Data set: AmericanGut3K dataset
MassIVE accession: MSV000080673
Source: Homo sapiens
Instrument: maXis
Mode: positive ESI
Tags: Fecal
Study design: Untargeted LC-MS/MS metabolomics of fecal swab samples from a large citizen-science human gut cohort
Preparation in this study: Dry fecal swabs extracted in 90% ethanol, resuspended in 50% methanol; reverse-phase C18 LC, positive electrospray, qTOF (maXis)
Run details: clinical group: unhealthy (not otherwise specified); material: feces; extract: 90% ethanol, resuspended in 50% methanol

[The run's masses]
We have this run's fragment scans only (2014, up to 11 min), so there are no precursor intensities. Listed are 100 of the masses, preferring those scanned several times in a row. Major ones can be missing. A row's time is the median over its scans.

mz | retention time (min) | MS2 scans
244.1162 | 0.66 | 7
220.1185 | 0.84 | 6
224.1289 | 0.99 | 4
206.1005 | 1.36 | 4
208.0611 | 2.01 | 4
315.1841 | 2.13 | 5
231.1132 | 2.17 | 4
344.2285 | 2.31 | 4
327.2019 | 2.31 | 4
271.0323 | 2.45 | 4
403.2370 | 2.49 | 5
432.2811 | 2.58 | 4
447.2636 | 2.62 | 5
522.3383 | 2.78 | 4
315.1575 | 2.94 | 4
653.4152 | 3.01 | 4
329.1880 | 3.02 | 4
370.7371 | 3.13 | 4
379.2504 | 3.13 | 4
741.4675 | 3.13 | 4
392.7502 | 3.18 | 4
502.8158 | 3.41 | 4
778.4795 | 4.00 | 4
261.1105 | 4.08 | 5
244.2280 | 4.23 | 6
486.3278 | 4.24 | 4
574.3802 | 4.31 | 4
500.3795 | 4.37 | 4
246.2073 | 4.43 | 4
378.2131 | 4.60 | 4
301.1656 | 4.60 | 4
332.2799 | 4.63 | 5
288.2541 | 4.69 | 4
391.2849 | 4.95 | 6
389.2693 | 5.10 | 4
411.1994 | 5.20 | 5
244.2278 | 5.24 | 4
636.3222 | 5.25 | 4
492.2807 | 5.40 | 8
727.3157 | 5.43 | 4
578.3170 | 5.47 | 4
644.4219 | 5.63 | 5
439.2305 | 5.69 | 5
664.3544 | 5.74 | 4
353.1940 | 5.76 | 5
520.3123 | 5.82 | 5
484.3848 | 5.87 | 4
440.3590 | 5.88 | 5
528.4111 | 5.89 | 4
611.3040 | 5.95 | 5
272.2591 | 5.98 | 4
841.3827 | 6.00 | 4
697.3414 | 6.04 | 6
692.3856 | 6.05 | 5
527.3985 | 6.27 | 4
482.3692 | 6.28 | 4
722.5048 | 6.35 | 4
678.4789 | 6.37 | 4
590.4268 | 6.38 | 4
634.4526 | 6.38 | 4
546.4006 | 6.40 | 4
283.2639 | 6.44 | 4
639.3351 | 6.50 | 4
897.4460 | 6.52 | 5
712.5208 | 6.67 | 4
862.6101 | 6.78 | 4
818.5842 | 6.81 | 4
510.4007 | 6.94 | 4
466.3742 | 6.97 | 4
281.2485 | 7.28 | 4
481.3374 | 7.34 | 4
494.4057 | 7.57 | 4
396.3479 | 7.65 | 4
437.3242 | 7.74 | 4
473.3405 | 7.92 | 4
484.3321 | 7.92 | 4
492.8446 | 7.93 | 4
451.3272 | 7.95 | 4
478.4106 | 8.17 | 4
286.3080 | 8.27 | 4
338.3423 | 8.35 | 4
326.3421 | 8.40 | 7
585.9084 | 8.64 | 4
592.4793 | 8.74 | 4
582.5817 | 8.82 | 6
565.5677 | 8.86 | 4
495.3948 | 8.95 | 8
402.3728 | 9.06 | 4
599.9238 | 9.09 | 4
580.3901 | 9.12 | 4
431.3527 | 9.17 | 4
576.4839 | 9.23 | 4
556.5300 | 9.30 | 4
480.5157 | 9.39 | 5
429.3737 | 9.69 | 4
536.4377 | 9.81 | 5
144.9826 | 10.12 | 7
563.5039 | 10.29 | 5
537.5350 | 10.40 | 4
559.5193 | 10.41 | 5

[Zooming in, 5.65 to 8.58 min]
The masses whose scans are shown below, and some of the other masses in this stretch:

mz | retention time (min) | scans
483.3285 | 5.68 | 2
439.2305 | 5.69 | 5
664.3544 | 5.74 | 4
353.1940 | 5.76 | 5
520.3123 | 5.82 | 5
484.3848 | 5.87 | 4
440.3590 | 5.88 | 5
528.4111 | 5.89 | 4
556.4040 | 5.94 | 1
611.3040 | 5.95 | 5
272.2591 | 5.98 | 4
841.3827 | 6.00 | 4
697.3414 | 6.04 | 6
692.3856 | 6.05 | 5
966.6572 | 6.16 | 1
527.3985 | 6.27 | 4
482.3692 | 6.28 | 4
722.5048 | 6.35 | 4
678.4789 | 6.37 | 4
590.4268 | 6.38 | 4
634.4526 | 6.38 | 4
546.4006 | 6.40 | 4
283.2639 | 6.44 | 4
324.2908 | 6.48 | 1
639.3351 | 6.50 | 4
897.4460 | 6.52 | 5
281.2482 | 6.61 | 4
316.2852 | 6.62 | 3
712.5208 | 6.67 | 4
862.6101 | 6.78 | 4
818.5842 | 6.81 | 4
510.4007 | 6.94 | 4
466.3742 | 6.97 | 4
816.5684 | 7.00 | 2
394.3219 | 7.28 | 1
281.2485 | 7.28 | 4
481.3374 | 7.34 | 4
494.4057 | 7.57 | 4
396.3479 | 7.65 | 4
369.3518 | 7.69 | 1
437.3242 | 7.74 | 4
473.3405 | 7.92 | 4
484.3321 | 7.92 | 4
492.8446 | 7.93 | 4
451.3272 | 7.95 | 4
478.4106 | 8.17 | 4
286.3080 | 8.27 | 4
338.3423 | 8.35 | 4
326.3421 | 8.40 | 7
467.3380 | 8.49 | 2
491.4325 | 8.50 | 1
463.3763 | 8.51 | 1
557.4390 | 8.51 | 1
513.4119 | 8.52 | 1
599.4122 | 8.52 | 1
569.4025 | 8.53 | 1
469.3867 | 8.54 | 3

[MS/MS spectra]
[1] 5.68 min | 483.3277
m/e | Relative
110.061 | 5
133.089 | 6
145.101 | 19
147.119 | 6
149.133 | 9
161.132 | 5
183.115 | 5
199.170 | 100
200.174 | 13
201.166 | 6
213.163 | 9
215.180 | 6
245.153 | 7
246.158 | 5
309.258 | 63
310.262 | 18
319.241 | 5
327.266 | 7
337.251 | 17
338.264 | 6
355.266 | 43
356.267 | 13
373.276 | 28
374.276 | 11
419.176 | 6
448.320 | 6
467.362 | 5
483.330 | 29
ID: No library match. Formula: undetermined. Fragments with one fitting formula: 149.133 C11H17+, 145.101 C11H13+.

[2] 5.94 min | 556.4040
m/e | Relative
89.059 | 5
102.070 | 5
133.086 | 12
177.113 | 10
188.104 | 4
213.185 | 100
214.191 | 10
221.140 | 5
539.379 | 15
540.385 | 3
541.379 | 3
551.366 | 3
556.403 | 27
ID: C27H58NO10+; most likely C27H54O10 as [M+NH4]+. No structure assigned.
Fragment ions:
  556.403 = C27H58NO10+ precursor
  539.379 = C27H55O10+ (loss of NH3)
  213.185 = C13H25O2+
  89.059 = C4H9O2+
Chance of each structure for C27H54O10 [M+NH4]+:
  CCCCCCCCCCC(=O)OCCOCCOCCOCCOCCOCCOCCOCCO (in silico), p=18%
  not listed, p=82%

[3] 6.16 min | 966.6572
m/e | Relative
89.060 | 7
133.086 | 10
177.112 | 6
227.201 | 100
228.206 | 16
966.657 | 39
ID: C46H96NO19+; most likely C46H92O19 as [M+NH4]+. No structure assigned.
Fragment ions:
  966.657 = C46H96NO19+ precursor
  227.201 = C14H27O2+
  89.060 = C4H9O2+
Chance of each structure for C46H92O19 [M+NH4]+:
  CCCCCCCCCCCC(=O)OCCOCCOCCOCCOCCOCCOCCOCCOCCOCCOCCOCCOCCOCCOCCOCCOCCO (in silico), p=19%
  not listed, p=81%

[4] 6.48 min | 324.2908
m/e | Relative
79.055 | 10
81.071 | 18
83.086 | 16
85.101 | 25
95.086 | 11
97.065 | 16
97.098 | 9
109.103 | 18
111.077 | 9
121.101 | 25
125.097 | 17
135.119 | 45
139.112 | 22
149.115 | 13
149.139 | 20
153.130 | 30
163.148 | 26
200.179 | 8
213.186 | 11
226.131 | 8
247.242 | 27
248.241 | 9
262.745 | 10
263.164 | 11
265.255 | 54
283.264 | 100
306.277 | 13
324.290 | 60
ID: The ion is C20H38NO2+.
Fragment ions:
  324.290 = C20H38NO2+ precursor
  306.277 = C20H36NO+ (loss of H2O)
  283.264 = C18H35O2+ (loss of C2H3N)
  247.242 = C18H31+ (loss of C2H7NO2)
  213.186 = C13H25O2+
  163.148 = C12H19+
  139.112 = C9H15O+
  125.097 = C8H13O+
  121.101 = C9H13+
  97.065 = C6H9O+
  95.086 = C7H11+
  85.101 = C6H13+
  83.086 = C6H11+
  79.055 = C6H7+

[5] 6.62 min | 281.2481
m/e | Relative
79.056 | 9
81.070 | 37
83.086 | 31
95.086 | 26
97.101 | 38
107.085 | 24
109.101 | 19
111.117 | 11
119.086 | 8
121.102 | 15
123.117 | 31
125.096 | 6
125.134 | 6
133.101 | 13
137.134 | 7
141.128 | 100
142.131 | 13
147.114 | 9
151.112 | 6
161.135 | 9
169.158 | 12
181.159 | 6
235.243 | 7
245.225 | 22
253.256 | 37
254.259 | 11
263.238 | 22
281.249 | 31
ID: The ion is C18H33O2+.
Fragment ions:
  281.249 = C18H33O2+ precursor
  245.225 = C18H29+ (loss of 2 H2O)
  235.243 = C17H31+ (loss of CH2O2)
  181.159 = C12H21O+
  169.158 = C11H21O+
  151.112 = C10H15O+
  141.128 = C9H17O+
  125.096 = C8H13O+
  123.117 = C9H15+
  121.102 = C9H13+
  119.086 = C9H11+
  111.117 = C8H15+
  109.101 = C8H13+
  107.085 = C8H11+
  97.101 = C7H13+
  95.086 = C7H11+
  83.086 = C6H11+
  81.070 = C6H9+

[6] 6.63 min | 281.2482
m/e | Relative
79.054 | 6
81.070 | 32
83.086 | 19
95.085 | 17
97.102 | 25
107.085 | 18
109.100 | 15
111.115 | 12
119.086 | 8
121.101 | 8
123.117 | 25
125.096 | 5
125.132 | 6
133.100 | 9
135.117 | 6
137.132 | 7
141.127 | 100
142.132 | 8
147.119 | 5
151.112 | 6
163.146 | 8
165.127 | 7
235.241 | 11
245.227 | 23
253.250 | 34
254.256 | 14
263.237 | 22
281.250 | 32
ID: The ion is C18H33O2+.
Fragment ions:
  281.250 = C18H33O2+ precursor
  263.237 = C18H31O+ (loss of H2O)
  245.227 = C18H29+ (loss of 2 H2O)
  235.241 = C17H31+ (loss of CH2O2)
  165.127 = C11H17O+
  151.112 = C10H15O+
  141.127 = C9H17O+
  137.132 = C10H17+
  135.117 = C10H15+
  125.132 = C9H17+
  125.096 = C8H13O+
  123.117 = C9H15+
  121.101 = C9H13+
  119.086 = C9H11+
  107.085 = C8H11+
  97.102 = C7H13+
  95.085 = C7H11+
  83.086 = C6H11+
  81.070 = C6H9+
  79.054 = C6H7+

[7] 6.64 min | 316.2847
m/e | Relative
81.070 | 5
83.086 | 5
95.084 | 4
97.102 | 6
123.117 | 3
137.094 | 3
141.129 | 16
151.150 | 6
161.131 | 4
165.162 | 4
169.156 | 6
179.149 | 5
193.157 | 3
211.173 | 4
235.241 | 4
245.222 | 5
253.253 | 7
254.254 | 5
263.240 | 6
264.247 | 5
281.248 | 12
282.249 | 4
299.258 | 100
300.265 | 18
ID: C18H38NO3+; most likely C18H34O3 as [M+NH4]+. No structure assigned. Class: Fatty Acyls.
Fragment ions:
  299.258 = C18H35O3+ (loss of NH3)
  281.248 = C18H33O2+ (loss of H2O + NH3)
  253.253 = C17H33O+ (loss of CH5NO2)
  235.241 = C17H31+
  161.131 = C12H17+
  97.102 = C7H13+
  83.086 = C6H11+
  81.070 = C6H9+
Chance of each structure for C18H34O3 [M+NH4]+:
  10-Oxooctadecanoic acid, CCCCCCCCC(=O)CCCCCCCCC(=O)O, p=28%
  FA 18:1+1O, CCCCCCCCC1OC1CCCCCCCC(=O)O, p=5%
  not listed, p=67%

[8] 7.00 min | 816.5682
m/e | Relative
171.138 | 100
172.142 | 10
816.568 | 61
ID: C40H82NO15+; most likely C40H78O15 as [M+NH4]+. No structure assigned.
Fragment ions:
  816.568 = C40H82NO15+ precursor
  171.138 = C10H19O2+
Chance of each structure for C40H78O15 [M+NH4]+:
  CCCCCCCC(=O)OCCOCCOCCOCCOCCOCCOCCOCCOCCOCCOCCOCCOC(=O)CCCCCCC, p=43%
  CCCCCCCCCC(=O)OCCOCCOCCOCCOCCOCCOCCOCCOCCOCCOCCOCCOC(=O)CCCCC, p=12%
  CCCCC(CC)C(=O)OCCOCCOCCOCCOCCOCCOCCOCCOCCOCCOCCOCCOC(=O)C(CC)CCCC, p=11%
  CCCCCCCC(=O)OCCOCCOCCOCCOCCOCCOCCOCCOCCOCCOCCOCCOC(=O)C(CC)CCCC, p=9%
  not listed, p=25%

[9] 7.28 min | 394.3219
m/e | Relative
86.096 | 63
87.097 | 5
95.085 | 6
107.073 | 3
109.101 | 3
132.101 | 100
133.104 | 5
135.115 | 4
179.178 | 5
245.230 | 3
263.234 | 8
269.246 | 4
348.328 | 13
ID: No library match. Formula: undetermined. Fragments with one fitting formula: 95.085 C7H11+, 86.096 C5H12N+.

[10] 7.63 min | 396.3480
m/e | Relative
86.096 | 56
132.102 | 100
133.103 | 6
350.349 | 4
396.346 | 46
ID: Lipid FA 18:1 amide of leucine (C24H45NO3, [M+H]+), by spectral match. The chain is known only by its carbons and double bonds.
Fragment ions:
  396.346 = C24H46NO3+ precursor
  132.102 = C6H14NO2+
  86.096 = C5H12N+

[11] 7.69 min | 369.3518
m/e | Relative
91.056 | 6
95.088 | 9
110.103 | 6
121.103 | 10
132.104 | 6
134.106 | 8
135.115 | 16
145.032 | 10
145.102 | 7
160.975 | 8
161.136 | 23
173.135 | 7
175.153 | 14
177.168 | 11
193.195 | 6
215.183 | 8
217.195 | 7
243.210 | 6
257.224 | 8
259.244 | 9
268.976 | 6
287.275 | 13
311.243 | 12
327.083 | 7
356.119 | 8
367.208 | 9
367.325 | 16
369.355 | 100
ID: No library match. Formula: undetermined. Fragments with one fitting formula: 145.102 C11H13+.

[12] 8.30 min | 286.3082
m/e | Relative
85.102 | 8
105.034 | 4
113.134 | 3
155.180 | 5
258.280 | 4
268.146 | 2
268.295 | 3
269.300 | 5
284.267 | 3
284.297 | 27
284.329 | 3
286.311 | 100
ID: Best ion formula, uncertain: C18H40NO+. This scan alone may not settle the call.

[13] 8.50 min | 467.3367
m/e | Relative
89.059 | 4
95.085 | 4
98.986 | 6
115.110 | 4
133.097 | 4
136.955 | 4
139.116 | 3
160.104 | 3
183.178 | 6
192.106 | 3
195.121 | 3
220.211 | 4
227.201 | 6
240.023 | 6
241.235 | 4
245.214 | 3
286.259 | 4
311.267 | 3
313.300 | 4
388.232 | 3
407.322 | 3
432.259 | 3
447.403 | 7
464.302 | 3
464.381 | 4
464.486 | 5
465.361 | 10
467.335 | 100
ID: Best ion formula, uncertain: C27H47O6+. This scan alone may not settle the call.

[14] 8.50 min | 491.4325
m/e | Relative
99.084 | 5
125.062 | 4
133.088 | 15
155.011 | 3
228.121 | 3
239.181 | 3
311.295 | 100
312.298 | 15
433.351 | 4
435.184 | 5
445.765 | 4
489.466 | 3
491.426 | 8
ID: The ion is C28H59O6+. This scan alone may not settle the call. Much of the strong signal is not assigned to this ion.

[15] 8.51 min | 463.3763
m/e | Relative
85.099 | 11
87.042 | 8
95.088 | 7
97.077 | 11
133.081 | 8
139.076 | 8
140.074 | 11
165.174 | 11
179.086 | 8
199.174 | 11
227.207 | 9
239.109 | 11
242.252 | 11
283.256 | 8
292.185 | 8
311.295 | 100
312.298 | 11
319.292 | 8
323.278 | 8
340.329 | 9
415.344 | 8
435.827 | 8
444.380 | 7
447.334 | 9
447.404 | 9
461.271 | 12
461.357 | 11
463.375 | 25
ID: The ion is C29H51O4+. This scan alone may not settle the call.

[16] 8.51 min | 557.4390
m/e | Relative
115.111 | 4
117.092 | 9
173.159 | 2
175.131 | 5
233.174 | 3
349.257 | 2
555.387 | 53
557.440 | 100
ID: Best ion formula, uncertain: C30H62NaO7+. Another ion of the same compound would help confirm this.

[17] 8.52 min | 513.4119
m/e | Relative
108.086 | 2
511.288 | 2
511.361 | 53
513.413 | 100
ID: Best ion formula, uncertain: C28H58NaO6+. Another ion of the same compound would help confirm this.

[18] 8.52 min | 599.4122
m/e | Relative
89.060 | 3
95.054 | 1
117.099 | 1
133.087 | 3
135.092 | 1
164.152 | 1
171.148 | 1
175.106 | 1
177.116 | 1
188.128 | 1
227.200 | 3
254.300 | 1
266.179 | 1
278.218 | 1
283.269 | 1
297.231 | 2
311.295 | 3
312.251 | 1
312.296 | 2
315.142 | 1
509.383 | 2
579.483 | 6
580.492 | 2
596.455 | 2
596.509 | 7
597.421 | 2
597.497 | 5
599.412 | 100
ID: Best ion formula, uncertain: C33H59O9+. This scan alone may not settle the call.

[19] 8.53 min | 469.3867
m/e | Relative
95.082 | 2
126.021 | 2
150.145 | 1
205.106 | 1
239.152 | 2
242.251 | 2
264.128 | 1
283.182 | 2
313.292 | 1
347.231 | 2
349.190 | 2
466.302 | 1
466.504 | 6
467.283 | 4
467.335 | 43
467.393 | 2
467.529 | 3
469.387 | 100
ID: Best ion formula, uncertain: C26H54NaO5+. Another ion of the same compound would help confirm this.

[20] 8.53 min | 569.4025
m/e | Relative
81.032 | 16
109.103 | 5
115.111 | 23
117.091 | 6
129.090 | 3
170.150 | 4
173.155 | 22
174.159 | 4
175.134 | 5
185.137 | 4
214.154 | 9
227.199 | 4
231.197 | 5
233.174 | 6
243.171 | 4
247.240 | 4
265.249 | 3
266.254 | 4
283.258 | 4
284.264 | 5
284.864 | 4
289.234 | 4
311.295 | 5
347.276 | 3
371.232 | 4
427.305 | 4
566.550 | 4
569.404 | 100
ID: Best ion formula, uncertain: C30H58NaO8+. This scan alone may not settle the call.

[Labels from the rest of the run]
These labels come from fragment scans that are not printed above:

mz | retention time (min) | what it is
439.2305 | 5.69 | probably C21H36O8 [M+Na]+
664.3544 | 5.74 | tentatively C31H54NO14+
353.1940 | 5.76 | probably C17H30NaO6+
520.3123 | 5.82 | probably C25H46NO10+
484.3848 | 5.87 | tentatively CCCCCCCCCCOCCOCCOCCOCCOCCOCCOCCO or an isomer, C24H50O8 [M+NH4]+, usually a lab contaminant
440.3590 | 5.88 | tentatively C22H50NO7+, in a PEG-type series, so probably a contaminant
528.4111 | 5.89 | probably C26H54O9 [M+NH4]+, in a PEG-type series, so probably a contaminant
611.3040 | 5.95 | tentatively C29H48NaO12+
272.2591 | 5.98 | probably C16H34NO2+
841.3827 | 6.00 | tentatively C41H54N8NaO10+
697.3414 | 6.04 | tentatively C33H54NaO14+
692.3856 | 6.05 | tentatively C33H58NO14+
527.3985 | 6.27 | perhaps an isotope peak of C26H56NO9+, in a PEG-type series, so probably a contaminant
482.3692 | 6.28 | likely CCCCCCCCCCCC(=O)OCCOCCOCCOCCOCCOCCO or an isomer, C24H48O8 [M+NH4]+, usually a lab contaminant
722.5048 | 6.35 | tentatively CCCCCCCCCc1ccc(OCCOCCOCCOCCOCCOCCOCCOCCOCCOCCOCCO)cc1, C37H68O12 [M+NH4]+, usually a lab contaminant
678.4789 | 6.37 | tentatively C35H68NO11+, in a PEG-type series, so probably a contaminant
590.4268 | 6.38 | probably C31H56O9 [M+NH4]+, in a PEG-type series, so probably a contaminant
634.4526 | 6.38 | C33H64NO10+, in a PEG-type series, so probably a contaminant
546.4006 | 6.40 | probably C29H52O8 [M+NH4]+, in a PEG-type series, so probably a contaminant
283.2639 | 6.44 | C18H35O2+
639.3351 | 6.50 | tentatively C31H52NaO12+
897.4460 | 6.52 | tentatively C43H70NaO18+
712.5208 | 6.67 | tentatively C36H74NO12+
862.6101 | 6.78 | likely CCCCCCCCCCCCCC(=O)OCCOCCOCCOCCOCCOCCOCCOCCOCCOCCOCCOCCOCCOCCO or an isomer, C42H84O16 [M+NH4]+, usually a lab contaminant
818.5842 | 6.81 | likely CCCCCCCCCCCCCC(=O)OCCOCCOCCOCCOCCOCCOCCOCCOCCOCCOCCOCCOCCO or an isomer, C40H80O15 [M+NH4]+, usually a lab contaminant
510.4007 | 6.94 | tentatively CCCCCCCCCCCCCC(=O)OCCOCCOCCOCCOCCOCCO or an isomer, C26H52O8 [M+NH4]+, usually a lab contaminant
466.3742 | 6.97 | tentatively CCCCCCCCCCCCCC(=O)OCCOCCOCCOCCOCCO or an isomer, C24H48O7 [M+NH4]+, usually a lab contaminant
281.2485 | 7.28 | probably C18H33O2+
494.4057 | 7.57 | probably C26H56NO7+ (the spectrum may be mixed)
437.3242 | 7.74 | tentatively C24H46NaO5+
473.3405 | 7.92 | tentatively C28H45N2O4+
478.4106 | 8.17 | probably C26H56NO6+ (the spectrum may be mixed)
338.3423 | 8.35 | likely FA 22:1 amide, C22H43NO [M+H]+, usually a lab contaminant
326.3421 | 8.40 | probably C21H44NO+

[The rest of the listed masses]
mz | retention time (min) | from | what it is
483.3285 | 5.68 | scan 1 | unknown
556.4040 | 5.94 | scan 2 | probably C27H54O10 [M+NH4]+
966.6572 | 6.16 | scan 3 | probably C46H92O19 [M+NH4]+
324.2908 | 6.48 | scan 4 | C20H38NO2+
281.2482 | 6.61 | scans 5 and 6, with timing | probably [M+H-H2O]+ of the molecule that gives 316.2852 (C18H34O3)
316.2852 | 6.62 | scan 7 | probably C18H34O3 [M+NH4]+
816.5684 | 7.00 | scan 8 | probably C40H78O15 [M+NH4]+
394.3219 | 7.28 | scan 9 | unknown
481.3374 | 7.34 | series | likely an ethoxylated polymer, in a series 44.026 Da apart in neutral mass
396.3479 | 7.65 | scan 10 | putatively FA 18:1 amide of leucine, C24H45NO3 [M+H]+
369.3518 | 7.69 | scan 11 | unknown
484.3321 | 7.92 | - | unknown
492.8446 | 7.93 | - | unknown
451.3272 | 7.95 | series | likely an ethoxylated polymer, in a series 44.026 Da apart in neutral mass
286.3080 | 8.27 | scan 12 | tentatively C18H40NO+
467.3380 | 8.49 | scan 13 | tentatively C27H47O6+
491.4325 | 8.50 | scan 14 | probably C28H59O6+ (the spectrum may be mixed)
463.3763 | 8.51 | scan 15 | probably C29H51O4+
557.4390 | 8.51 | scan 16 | tentatively C30H62NaO7+
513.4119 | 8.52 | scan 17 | tentatively C28H58NaO6+
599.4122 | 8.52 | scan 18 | tentatively C33H59O9+
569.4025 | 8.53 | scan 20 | tentatively C30H58NaO8+
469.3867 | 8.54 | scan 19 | tentatively C26H54NaO5+

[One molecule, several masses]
- At 6.62 min, 2 masses probably come from one molecule, C18H34O3: 316.2852 [M+NH4]+ and 281.2482 [M+H-H2O]+.